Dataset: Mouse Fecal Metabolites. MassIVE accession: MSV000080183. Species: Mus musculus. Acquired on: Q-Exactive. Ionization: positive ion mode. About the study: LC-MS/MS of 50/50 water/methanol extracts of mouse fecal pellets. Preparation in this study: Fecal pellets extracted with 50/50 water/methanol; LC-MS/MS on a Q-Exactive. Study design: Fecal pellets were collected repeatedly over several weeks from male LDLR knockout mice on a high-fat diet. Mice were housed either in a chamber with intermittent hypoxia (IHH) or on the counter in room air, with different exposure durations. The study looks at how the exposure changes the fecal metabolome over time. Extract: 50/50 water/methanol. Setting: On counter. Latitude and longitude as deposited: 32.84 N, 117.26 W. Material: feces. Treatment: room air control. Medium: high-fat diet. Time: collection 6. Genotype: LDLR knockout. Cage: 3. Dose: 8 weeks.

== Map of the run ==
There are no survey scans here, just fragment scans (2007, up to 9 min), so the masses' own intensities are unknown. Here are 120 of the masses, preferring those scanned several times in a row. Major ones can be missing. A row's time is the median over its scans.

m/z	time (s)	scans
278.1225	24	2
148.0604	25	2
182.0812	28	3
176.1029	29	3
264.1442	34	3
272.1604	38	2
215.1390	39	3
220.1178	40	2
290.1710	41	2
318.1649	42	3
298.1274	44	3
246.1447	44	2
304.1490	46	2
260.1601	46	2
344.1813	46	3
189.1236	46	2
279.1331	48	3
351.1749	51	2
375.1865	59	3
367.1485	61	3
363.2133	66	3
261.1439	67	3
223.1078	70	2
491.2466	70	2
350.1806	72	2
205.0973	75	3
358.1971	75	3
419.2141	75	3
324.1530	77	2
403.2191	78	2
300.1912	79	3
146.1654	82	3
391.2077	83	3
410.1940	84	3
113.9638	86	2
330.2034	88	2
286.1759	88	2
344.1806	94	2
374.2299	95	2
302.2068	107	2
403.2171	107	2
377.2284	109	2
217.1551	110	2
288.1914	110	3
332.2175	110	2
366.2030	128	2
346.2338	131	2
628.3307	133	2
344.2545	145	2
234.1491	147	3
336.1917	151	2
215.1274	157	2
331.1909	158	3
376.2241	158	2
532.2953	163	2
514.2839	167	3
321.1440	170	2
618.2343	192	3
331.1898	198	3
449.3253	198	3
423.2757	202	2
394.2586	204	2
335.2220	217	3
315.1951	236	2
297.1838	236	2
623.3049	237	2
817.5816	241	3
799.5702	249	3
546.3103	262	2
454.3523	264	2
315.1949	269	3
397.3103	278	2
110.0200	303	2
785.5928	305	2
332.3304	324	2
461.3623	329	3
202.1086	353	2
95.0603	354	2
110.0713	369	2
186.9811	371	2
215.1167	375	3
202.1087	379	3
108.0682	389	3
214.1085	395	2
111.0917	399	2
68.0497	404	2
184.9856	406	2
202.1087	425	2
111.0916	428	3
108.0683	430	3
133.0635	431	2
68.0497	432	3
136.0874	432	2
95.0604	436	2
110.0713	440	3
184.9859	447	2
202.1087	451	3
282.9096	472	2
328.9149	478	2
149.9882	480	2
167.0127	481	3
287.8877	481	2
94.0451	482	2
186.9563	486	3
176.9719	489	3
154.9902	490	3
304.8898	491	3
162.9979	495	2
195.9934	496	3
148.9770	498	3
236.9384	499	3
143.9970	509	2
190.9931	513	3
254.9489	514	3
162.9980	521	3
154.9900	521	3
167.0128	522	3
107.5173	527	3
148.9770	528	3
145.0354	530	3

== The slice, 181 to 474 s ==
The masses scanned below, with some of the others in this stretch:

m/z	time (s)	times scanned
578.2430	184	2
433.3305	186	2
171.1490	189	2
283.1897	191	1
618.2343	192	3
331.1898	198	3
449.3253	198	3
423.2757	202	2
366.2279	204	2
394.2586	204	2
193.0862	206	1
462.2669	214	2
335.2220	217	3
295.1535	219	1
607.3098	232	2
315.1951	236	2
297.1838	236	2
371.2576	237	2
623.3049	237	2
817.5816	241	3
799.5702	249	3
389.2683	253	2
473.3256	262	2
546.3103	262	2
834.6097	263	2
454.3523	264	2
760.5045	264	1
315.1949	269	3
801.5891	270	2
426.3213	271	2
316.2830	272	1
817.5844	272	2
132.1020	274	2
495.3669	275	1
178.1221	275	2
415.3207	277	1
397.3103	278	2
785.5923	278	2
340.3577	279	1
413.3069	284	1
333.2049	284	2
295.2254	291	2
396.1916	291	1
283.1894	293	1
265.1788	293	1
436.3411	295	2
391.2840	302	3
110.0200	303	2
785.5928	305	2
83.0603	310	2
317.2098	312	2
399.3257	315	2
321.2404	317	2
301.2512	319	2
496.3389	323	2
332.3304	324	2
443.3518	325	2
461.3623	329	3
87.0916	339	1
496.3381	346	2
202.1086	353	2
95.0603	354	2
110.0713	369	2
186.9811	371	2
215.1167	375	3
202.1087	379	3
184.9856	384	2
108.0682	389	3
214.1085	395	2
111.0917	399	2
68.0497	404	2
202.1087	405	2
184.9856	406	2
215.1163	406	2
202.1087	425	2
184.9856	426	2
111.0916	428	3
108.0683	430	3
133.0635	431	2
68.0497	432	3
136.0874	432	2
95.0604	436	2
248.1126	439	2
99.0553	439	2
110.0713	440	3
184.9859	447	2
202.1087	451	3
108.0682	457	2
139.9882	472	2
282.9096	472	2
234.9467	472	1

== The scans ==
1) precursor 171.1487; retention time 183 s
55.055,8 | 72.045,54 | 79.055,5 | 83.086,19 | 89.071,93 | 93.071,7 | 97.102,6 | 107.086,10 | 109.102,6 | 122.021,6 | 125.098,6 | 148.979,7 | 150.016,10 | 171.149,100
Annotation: Tentatively 3-Cyclohexyl-1,1-dimethylurea, CN(C)C(=O)NC1CCCCC1 (C9H18N2O, [M+H]+).
Peaks: 55.055 C4H7+ loss of C5H12N2O; 72.045 C3H6NO+ loss of C6H13N; 79.055 C6H7+; 83.086 C6H11+ loss of C3H8N2O; 89.071 C3H9N2O+ loss of C6H10; 93.071 C7H9+; 97.102 C7H13+ loss of C2H6N2O; 107.086 C8H11+; 109.102 C8H13+ loss of CH6N2O; 171.149 C9H19N2O+ precursor
Ranked candidates for C9H18N2O [M+H]+: 3-Cyclohexyl-1,1-dimethylurea, CN(C)C(=O)NC1CCCCC1 (61%); not listed (39%)

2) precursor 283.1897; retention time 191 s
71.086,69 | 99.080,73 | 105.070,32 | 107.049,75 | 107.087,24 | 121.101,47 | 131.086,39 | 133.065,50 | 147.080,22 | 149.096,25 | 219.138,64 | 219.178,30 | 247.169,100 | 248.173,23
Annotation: Likely formula C16H26O4 ([M+H]+, ion C16H27O4+).
Peaks: 71.086 C5H11+; 99.080 C6H11O+ loss of C10H16O3; 105.070 C8H9+ loss of C8H18O4; 107.049 C7H7O+ loss of C9H20O3; 107.087 C8H11+ loss of C8H16O4; 121.101 C9H13+ loss of C7H14O4; 131.086 C10H11+; 133.065 C9H9O+; 147.080 C10H11O+; 149.096 C10H13O+ loss of C6H14O3; 219.138 C14H19O2+; 247.169 C16H23O2+ loss of 2 H2O
Ranked candidates for C16H26O4 [M+H]+: CCCCCC(=O)C=CC1C(O)CC2OC(OC)CC21 (11%); CCCCCC(=O)CCC1C(O)CC2OC(=O)CCC21 (in silico) (6%); not listed (83%)

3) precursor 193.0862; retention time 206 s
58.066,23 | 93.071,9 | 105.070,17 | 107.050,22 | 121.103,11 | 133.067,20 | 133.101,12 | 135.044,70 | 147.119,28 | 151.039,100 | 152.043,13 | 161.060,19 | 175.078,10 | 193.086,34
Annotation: The ion is C11H13O3+.
Peaks: 93.071 C7H9+ loss of C4H4O3; 105.070 C8H9+ loss of C3H4O3; 107.050 C7H7O+ loss of C4H6O2; 135.044 C8H7O2+ loss of C3H6O; 151.039 C8H7O3+ loss of C3H6; 161.060 C10H9O2+ loss of CH4O; 193.086 C11H13O3+ precursor

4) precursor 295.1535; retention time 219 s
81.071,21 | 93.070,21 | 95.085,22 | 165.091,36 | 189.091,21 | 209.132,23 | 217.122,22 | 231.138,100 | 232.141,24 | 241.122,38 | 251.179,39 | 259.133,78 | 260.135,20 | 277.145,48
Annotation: Likely formula C16H22O5 ([M+H]+, ion C16H23O5+).
Peaks: 81.071 C6H9+; 93.070 C7H9+; 95.085 C7H11+; 165.091 C10H13O2+ loss of C6H10O3; 189.091 C12H13O2+ loss of C4H10O3; 217.122 C14H17O2+ loss of C2H6O3; 231.138 C15H19O2+ loss of CH2O2 + H2O; 241.122 C16H17O2+ loss of 3 H2O; 259.133 C16H19O3+ loss of 2 H2O; 277.145 C16H21O4+ loss of H2O
Ranked candidates for C16H22O5 [M+H]+: Tocopheronic acid, CC1=C(C)C(=O)C(CCC(C)(O)CCC(=O)O)=C(C)C1=O (48%); not listed (52%)

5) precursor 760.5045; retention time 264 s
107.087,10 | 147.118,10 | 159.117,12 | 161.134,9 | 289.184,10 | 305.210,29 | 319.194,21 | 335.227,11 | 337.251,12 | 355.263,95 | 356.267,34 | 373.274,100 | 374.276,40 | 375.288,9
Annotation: Low-mass fragments fit 159.117 C12H15+, 107.087 C8H11+.

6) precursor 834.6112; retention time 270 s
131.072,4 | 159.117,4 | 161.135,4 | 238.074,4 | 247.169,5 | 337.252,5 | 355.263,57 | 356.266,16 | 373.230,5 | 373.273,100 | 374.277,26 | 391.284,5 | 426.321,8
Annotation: The ion is C48H84NO10+.
Peaks: 159.117 C12H15+; 247.169 C16H23O2+; 337.252 C24H33O+; 355.263 C24H35O2+; 373.273 C24H37O3+; 391.284 C24H39O4+; 426.321 C24H44NO5+

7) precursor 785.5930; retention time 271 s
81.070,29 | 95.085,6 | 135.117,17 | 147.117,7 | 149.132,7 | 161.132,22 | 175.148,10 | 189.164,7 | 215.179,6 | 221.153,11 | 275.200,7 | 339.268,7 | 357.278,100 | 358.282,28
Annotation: The ion is C48H81O8+.
Peaks: 81.070 C6H9+; 95.085 C7H11+; 135.117 C10H15+; 147.117 C11H15+; 149.132 C11H17+; 161.132 C12H17+; 175.148 C13H19+; 189.164 C14H21+; 215.179 C16H23+; 221.153 C14H21O2+; 275.200 C18H27O2+; 339.268 C24H35O+; 357.278 C24H37O2+

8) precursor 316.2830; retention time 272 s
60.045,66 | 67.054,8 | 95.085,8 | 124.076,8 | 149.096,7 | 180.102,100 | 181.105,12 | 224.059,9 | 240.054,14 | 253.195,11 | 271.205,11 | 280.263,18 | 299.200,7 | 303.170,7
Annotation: Likely formula C18H37NO3 ([M+H]+, ion C18H38NO3+). Some main peaks are unassigned, so the spectrum may be mixed.

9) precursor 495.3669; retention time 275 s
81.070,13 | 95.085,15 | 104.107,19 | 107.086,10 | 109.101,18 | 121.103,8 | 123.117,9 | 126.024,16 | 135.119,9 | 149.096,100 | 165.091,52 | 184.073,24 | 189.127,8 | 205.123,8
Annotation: Likely formula C29H50O6 ([M+H]+, ion C29H51O6+).
Peaks: 81.070 C6H9+; 95.085 C7H11+; 107.086 C8H11+; 109.101 C8H13+; 123.117 C9H15+; 149.096 C10H13O+; 165.091 C10H13O2+; 189.127 C13H17O+; 205.123 C13H17O2+

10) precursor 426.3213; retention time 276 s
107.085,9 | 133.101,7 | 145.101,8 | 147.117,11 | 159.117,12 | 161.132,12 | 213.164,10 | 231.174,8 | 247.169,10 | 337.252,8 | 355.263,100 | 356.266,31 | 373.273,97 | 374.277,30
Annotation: Neutral formula C24H40O5 ([M+NH4]+); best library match cholic acid, SMILES CC(CCC(=O)O)C1CCC2C3C(O)CC4CC(O)CCC4(C)C3CC(O)C12C.
Peaks: 107.085 C8H11+; 133.101 C10H13+; 145.101 C11H13+; 147.117 C11H15+; 159.117 C12H15+; 161.132 C12H17+; 213.164 C16H21+; 337.252 C24H33O+; 355.263 C24H35O2+; 373.273 C24H37O3+ loss of 2 H2O + NH3

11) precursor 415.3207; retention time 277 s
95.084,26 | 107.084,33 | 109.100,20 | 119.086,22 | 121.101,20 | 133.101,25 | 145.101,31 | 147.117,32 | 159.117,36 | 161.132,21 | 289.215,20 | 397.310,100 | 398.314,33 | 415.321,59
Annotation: Level 2: trihydroxycholestanoic acid | C27H46O5 | [M+H-2H2O]+ | CC(CCCC(C)C1CCC2C3C(O)CC4CC(O)CCC4(C)C3CC(O)C12C)C(=O)O.
Peaks: 109.100 C8H13+; 119.086 C9H11+; 121.101 C9H13+; 133.101 C10H13+; 145.101 C11H13+; 147.117 C11H15+; 159.117 C12H15+; 161.132 C12H17+; 289.215 C19H29O2+ loss of C8H14O; 397.310 C27H41O2+ loss of H2O; 415.321 C27H43O3+ precursor

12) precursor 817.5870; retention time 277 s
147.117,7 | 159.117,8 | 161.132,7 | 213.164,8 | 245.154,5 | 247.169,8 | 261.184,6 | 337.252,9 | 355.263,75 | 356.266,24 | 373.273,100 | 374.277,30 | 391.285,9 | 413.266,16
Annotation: Elutes with scan 10, and the two masses fit one molecule, C24H40O5, as [M+NH4]+ there and [2M+H]+ here. That would make the ion C48H81O10+.
Peaks: 147.117 C11H15+; 159.117 C12H15+; 161.132 C12H17+; 213.164 C16H21+; 245.154 C16H21O2+; 247.169 C16H23O2+; 261.184 C17H25O2+; 337.252 C24H33O+; 355.263 C24H35O2+; 373.273 C24H37O3+; 391.285 C24H39O4+; 413.266 C26H37O4+

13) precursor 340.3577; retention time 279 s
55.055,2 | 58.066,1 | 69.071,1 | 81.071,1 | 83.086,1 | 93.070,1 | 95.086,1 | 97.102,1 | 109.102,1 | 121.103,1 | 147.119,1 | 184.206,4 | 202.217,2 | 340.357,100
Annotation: Likely formula C22H45NO ([M+H]+, ion C22H46NO+).
Peaks: 55.055 C4H7+; 58.066 C3H8N+; 69.071 C5H9+; 81.071 C6H9+; 83.086 C6H11+; 93.070 C7H9+; 95.086 C7H11+; 97.102 C7H13+; 109.102 C8H13+; 184.206 C12H26N+ loss of C10H20O; 202.217 C12H28NO+ loss of C10H18; 340.357 C22H46NO+ precursor

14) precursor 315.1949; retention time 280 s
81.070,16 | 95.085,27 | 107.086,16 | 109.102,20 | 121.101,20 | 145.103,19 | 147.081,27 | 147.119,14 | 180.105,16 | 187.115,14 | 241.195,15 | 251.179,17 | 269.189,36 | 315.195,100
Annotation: The ion is C20H27O3+.
Peaks: 81.070 C6H9+; 95.085 C7H11+; 107.086 C8H11+; 121.101 C9H13+ loss of C11H14O3; 147.081 C10H11O+ loss of C10H16O2; 241.195 C18H25+ loss of C2H2O3; 251.179 C19H23+ loss of CH2O2 + H2O; 269.189 C19H25O+ loss of CH2O2; 315.195 C20H27O3+ precursor

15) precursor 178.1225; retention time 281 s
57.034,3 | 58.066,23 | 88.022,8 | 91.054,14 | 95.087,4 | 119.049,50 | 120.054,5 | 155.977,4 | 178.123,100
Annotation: The ion is C11H16NO+.
Peaks: 57.034 C3H5O+ loss of C8H11N; 58.066 C3H8N+ loss of C8H8O; 91.054 C7H7+ loss of C4H9NO; 95.087 C7H11+ loss of C4H5NO; 119.049 C8H7O+ loss of C3H9N; 178.123 C11H16NO+ precursor
Ranked candidates for C11H16NO [M]+: (3-formylphenyl)methyl-trimethylazanium, C[N+](C)(C)Cc1cccc(C=O)c1 (28%); (2-formylphenyl)methyl-trimethylazanium, C[N+](C)(C)Cc1ccccc1C=O (27%); trimethyl(phenacyl)azanium, C[N+](C)(C)CC(=O)c1ccccc1 (16%); (4-formylphenyl)methyl-trimethylazanium, C[N+](C)(C)Cc1ccc(C=O)cc1 (4%); not listed (25%)

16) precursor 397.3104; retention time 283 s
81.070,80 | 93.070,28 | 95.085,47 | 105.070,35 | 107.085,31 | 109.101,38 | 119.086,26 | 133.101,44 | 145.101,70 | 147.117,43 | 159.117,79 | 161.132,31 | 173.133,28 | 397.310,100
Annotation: The ion is C27H41O2+.
Peaks: 81.070 C6H9+; 93.070 C7H9+; 95.085 C7H11+; 105.070 C8H9+; 107.085 C8H11+; 109.101 C8H13+; 119.086 C9H11+; 133.101 C10H13+; 145.101 C11H13+; 147.117 C11H15+; 159.117 C12H15+; 161.132 C12H17+; 173.133 C13H17+; 397.310 C27H41O2+ precursor

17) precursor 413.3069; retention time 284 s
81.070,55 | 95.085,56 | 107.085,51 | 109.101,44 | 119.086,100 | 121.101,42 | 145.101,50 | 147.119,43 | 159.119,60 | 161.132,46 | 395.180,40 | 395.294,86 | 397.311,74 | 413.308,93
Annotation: The ion is C27H41O3+. Class: Steroids and steroid derivatives.
Peaks: 81.070 C6H9+; 95.085 C7H11+; 107.085 C8H11+; 109.101 C8H13+; 119.086 C9H11+; 121.101 C9H13+; 145.101 C11H13+; 161.132 C12H17+; 395.294 C27H39O2+ loss of H2O; 413.308 C27H41O3+ precursor

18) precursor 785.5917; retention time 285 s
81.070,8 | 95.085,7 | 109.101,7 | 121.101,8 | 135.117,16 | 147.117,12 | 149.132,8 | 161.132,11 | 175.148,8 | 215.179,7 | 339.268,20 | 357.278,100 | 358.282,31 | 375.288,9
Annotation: The ion is C48H81O8+. Class: Steroids and steroid derivatives.
Peaks: 81.070 C6H9+; 95.085 C7H11+; 109.101 C8H13+; 121.101 C9H13+; 135.117 C10H15+; 147.117 C11H15+; 149.132 C11H17+; 161.132 C12H17+; 175.148 C13H19+; 215.179 C16H23+; 339.268 C24H35O+; 357.278 C24H37O2+; 375.288 C24H39O3+

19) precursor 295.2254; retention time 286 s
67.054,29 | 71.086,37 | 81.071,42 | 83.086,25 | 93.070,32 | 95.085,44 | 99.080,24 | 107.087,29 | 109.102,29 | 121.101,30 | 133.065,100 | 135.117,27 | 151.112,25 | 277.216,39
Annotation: Likely formula C18H30O3 ([M+H]+, ion C18H31O3+).
Peaks: 67.054 C5H7+; 71.086 C5H11+; 81.071 C6H9+; 83.086 C6H11+; 93.070 C7H9+; 95.085 C7H11+; 99.080 C6H11O+ loss of C12H20O2; 107.087 C8H11+ loss of C10H20O3; 109.102 C8H13+ loss of C10H18O3; 121.101 C9H13+ loss of C9H18O3; 133.065 C9H9O+; 135.117 C10H15+ loss of C8H16O3; 151.112 C10H15O+ loss of C8H16O2; 277.216 C18H29O2+ loss of H2O

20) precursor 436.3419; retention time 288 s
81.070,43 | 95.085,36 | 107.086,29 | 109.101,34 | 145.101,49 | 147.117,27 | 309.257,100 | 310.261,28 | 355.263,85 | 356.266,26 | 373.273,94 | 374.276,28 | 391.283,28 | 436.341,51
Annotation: The ion is C26H46NO4+.
Peaks: 81.070 C6H9+; 95.085 C7H11+; 107.086 C8H11+; 109.101 C8H13+; 145.101 C11H13+; 147.117 C11H15+; 309.257 C23H33+; 355.263 C24H35O2+; 373.273 C24H37O3+; 391.283 C24H39O4+ loss of C2H7N; 436.341 C26H46NO4+ precursor

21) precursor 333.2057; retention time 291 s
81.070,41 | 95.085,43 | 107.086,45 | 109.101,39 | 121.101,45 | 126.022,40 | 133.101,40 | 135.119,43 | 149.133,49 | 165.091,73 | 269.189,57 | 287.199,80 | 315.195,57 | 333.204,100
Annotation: The ion is C20H29O4+.
Peaks: 81.070 C6H9+; 95.085 C7H11+; 107.086 C8H11+; 109.101 C8H13+; 121.101 C9H13+; 133.101 C10H13+; 149.133 C11H17+ loss of C9H12O4; 165.091 C10H13O2+ loss of C10H16O2; 269.189 C19H25O+ loss of CH2O2 + H2O; 287.199 C19H27O2+ loss of CH2O2; 315.195 C20H27O3+ loss of H2O; 333.204 C20H29O4+ precursor

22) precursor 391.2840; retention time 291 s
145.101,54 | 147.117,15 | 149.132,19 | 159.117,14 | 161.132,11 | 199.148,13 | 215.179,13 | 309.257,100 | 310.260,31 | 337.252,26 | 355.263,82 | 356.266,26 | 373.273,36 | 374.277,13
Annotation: Neutral formula C24H38O4 ([M+H]+); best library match 12-Ketolithocholic acid, SMILES CC(CCC(=O)O)C1CCC2C3CCC4CC(O)CCC4(C)C3CC(=O)C12C.
Peaks: 145.101 C11H13+; 147.117 C11H15+; 149.132 C11H17+; 159.117 C12H15+; 161.132 C12H17+; 199.148 C15H19+ loss of C9H20O4; 215.179 C16H23+ loss of C8H16O4; 309.257 C23H33+; 337.252 C24H33O+ loss of 3 H2O; 355.263 C24H35O2+ loss of 2 H2O; 373.273 C24H37O3+ loss of H2O

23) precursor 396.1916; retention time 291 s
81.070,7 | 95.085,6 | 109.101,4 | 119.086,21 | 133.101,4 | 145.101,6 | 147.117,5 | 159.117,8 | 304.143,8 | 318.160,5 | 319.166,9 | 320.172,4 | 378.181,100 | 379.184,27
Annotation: Best ion formula, uncertain: C22H26N3O4+.
Peaks: 81.070 C6H9+; 95.085 C7H11+; 109.101 C8H13+; 119.086 C9H11+; 133.101 C10H13+; 145.101 C11H13+; 147.117 C11H15+; 159.117 C12H15+; 304.143 C19H18N3O+ loss of C3H8O3; 318.160 C20H20N3O+ loss of C2H6O3; 319.166 C17H23N2O4+ loss of C5H3N; 378.181 C22H24N3O3+ loss of H2O

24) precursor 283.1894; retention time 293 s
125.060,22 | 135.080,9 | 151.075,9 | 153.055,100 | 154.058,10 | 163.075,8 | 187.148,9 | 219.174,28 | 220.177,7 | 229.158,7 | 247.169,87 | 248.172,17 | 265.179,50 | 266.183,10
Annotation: The ion is C16H27O4+.
Peaks: 125.060 C7H9O2+ loss of C9H18O2; 135.080 C9H11O+ loss of C7H16O3; 151.075 C9H11O2+ loss of C7H16O2; 153.055 C8H9O3+ loss of C8H18O; 187.148 C14H19+; 219.174 C15H23O+ loss of CH2O2 + H2O; 229.158 C16H21O+ loss of 3 H2O; 247.169 C16H23O2+ loss of 2 H2O; 265.179 C16H25O3+ loss of H2O

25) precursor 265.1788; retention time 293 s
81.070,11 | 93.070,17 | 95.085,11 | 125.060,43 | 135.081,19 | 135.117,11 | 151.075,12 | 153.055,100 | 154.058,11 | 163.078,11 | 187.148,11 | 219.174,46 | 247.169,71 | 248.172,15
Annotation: Level 3: related to the [M+H-H2O]+ ion of 2-(6-hydroxy-6-methyloctyl)-2H-furan-5-one, CCC(C)(O)CCCCCC1C=CC(=O)O1, with +C3H4O (+56.0262 Da). Ion formula C16H25O3+. Treat the relationship as a lead only.
Peaks: 81.070 C6H9+ loss of C10H16O3; 93.070 C7H9+ loss of C9H16O3; 95.085 C7H11+ loss of C9H14O3; 125.060 C7H9O2+ loss of C9H16O; 135.081 C9H11O+ loss of C7H14O2; 135.117 C10H15+ loss of C6H10O3; 151.075 C9H11O2+ loss of C7H14O; 153.055 C8H9O3+ loss of C8H16; 219.174 C15H23O+ loss of CH2O2; 247.169 C16H23O2+ loss of H2O

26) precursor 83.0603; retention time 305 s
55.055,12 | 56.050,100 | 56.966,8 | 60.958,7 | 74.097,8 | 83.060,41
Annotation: Likely formula C4H6N2 ([M+H]+, ion C4H7N2+).
Peaks: 56.050 C3H6N+ loss of HCN; 83.060 C4H7N2+ precursor
Ranked candidates for C4H6N2 [M+H]+: Fomepizole, Cc1cn[nH]c1 (48%); 4-methylimidazole, Cc1cnc[nH]1 (6%); not listed (46%)

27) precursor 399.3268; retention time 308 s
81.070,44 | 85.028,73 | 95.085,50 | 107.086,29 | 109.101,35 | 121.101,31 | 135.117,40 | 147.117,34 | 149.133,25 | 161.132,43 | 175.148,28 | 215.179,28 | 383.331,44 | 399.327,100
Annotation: The ion is C27H43O2+.
Peaks: 81.070 C6H9+; 85.028 C4H5O2+; 95.085 C7H11+; 107.086 C8H11+; 109.101 C8H13+; 121.101 C9H13+; 135.117 C10H15+; 147.117 C11H15+; 149.133 C11H17+; 161.132 C12H17+; 175.148 C13H19+; 215.179 C16H23+ loss of C11H20O2; 399.327 C27H43O2+ precursor
Ranked candidates: 3-hydroxy-5-cholestenoic acid, CC(CCCC(C)C1CCC2C3CC=C4CC(O)CCC4(C)C3CCC12C)C(=O)O as [M+H-H2O]+ (10%); 3beta,7beta-Dihydroxy-5beta-cholestan-26-oic acid, CC(CCCC(C)C1CCC2C3C(O)CC4CC(O)CCC4(C)C3CCC12C)C(=O)O as [M+H-2H2O]+ (3%); not listed (87%)

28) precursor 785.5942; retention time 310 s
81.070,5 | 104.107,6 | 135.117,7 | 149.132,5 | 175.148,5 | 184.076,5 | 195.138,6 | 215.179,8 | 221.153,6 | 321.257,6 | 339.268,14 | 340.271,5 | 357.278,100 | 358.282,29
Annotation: The ion is C48H81O8+. Class: Steroids and steroid derivatives.
Peaks: 81.070 C6H9+; 135.117 C10H15+; 149.132 C11H17+; 175.148 C13H19+; 195.138 C12H19O2+; 215.179 C16H23+; 221.153 C14H21O2+; 321.257 C24H33+; 339.268 C24H35O+; 357.278 C24H37O2+

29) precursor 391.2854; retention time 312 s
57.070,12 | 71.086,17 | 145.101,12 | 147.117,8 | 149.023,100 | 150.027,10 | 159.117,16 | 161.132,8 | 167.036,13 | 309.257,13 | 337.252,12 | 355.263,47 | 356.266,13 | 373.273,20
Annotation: The ion is C24H39O4+.
Peaks: 57.070 C4H9+; 71.086 C5H11+; 145.101 C11H13+; 147.117 C11H15+; 149.023 C8H5O3+; 159.117 C12H15+; 161.132 C12H17+; 309.257 C23H33+; 337.252 C24H33O+ loss of 3 H2O; 355.263 C24H35O2+ loss of 2 H2O; 373.273 C24H37O3+ loss of H2O

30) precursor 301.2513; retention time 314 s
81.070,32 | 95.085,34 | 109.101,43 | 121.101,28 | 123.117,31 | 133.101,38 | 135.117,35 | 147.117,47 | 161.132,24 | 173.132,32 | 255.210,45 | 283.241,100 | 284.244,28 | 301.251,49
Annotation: The ion is C21H33O+.
Peaks: 81.070 C6H9+; 95.085 C7H11+; 109.101 C8H13+ loss of C13H20O; 121.101 C9H13+ loss of C12H20O; 123.117 C9H15+ loss of C12H18O; 133.101 C10H13+ loss of C11H20O; 135.117 C10H15+ loss of C11H18O; 147.117 C11H15+ loss of C10H18O; 161.132 C12H17+ loss of C9H16O; 173.132 C13H17+ loss of C8H16O; 255.210 C19H27+ loss of C2H6O; 283.241 C21H31+ loss of H2O; 301.251 C21H33O+ precursor

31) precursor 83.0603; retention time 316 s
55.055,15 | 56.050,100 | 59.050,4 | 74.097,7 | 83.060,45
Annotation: Likely formula C4H6N2 ([M+H]+, ion C4H7N2+).
Peaks: 56.050 C3H6N+ loss of HCN; 83.060 C4H7N2+ precursor
Ranked candidates for C4H6N2 [M+H]+: Fomepizole, Cc1cn[nH]c1 (48%); 4-methylimidazole, Cc1cnc[nH]1 (6%); not listed (46%)

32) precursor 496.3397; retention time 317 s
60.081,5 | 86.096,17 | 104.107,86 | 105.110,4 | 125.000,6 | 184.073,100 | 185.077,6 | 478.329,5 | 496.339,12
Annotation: Lipid: LPC 16:0 (C24H50NO7P, [M+H]+).
Peaks: 60.081 C3H10N+; 86.096 C5H12N+; 104.107 C5H14NO+; 125.000 C2H6O4P+; 184.073 C5H15NO4P+; 478.329 C24H49NO6P+ loss of H2O; 496.339 C24H51NO7P+ precursor

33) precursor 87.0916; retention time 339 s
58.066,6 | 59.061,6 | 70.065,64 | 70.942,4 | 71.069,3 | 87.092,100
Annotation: The ion is C4H11N2+.
Peaks: 58.066 C3H8N+ loss of CH3N; 59.061 C2H7N2+ loss of C2H4; 70.065 C4H8N+ loss of NH3; 87.092 C4H11N2+ precursor

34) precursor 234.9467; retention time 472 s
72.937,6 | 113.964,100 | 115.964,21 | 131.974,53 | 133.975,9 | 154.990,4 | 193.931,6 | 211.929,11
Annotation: Likely inorganic or metal-containing ion.

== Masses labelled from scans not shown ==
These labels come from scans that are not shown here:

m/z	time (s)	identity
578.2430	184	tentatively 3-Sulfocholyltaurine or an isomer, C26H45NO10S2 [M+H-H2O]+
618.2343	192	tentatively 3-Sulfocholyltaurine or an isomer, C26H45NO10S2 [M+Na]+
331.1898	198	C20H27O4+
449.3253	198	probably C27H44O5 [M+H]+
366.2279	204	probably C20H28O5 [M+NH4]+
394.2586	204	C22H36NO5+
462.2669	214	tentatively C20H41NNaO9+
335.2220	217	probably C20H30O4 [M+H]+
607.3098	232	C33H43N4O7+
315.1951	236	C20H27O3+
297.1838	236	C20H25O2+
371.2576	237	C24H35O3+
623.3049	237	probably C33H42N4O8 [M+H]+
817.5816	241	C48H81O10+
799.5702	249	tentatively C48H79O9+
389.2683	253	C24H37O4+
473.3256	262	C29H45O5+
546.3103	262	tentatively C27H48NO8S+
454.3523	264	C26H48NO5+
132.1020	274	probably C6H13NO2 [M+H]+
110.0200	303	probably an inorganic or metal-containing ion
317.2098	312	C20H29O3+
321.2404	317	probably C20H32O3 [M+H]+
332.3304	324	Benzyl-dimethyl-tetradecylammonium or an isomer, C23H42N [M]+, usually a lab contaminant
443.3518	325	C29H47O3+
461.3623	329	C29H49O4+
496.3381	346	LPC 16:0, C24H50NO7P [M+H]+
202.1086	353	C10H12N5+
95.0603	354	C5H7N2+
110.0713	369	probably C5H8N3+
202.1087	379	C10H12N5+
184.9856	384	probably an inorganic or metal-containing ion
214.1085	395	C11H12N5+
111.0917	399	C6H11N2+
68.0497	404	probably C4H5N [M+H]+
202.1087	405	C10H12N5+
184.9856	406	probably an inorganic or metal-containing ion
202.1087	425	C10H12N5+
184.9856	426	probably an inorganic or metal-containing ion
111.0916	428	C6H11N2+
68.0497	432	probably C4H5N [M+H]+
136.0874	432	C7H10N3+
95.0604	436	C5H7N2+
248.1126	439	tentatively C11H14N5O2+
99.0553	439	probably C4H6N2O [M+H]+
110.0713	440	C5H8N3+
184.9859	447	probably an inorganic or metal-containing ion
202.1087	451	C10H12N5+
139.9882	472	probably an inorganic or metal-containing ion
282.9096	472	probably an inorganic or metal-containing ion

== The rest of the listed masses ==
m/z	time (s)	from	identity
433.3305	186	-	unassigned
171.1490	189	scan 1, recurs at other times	tentatively 3-Cyclohexyl-1,1-dimethylurea, C9H18N2O [M+H]+ (perhaps background, or a peak's tail)
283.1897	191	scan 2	probably C16H26O4 [M+H]+
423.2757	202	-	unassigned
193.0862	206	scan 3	C11H13O3+
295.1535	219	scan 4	probably C16H22O5 [M+H]+
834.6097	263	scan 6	C48H84NO10+
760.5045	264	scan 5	unassigned
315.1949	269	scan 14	C20H27O3+
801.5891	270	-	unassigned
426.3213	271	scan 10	putatively cholic acid, C24H40O5 [M+NH4]+
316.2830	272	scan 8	probably C18H37NO3 [M+H]+ (the spectrum may be mixed)
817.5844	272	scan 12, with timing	probably [2M+H]+ of the molecule that gives 426.3213 (putatively cholic acid)
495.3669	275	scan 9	probably C29H50O6 [M+H]+
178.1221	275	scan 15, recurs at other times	C11H16NO+ (perhaps background, or a peak's tail)
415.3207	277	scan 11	putatively trihydroxycholestanoic acid, C27H46O5 [M+H-2H2O]+
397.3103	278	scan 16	C27H41O2+
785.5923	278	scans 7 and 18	C48H81O8+
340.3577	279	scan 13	probably C22H45NO [M+H]+
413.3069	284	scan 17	C27H41O3+
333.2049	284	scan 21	C20H29O4+
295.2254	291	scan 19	probably C18H30O3 [M+H]+
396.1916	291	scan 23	tentatively C22H26N3O4+
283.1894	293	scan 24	C16H27O4+
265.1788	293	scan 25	C16H25O3+
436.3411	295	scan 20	C26H46NO4+
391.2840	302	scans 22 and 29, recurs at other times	putatively 12-Ketolithocholic acid, C24H38O4 [M+H]+ (perhaps background, or a peak's tail)
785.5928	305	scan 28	C48H81O8+
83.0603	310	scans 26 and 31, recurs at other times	probably C4H6N2 [M+H]+ (perhaps background, or a peak's tail)
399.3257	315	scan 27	C27H43O2+
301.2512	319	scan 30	C21H33O+
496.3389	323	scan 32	LPC 16:0, C24H50NO7P [M+H]+
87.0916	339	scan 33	C4H11N2+
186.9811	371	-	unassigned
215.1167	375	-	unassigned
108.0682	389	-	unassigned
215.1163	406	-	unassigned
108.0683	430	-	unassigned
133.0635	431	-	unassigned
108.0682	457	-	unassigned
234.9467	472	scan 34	probably an inorganic or metal-containing ion

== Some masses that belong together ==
- At 271 s, 2 masses probably come from one molecule, putatively cholic acid (C24H40O5): 426.3213 [M+NH4]+ and 817.5844 [2M+H]+.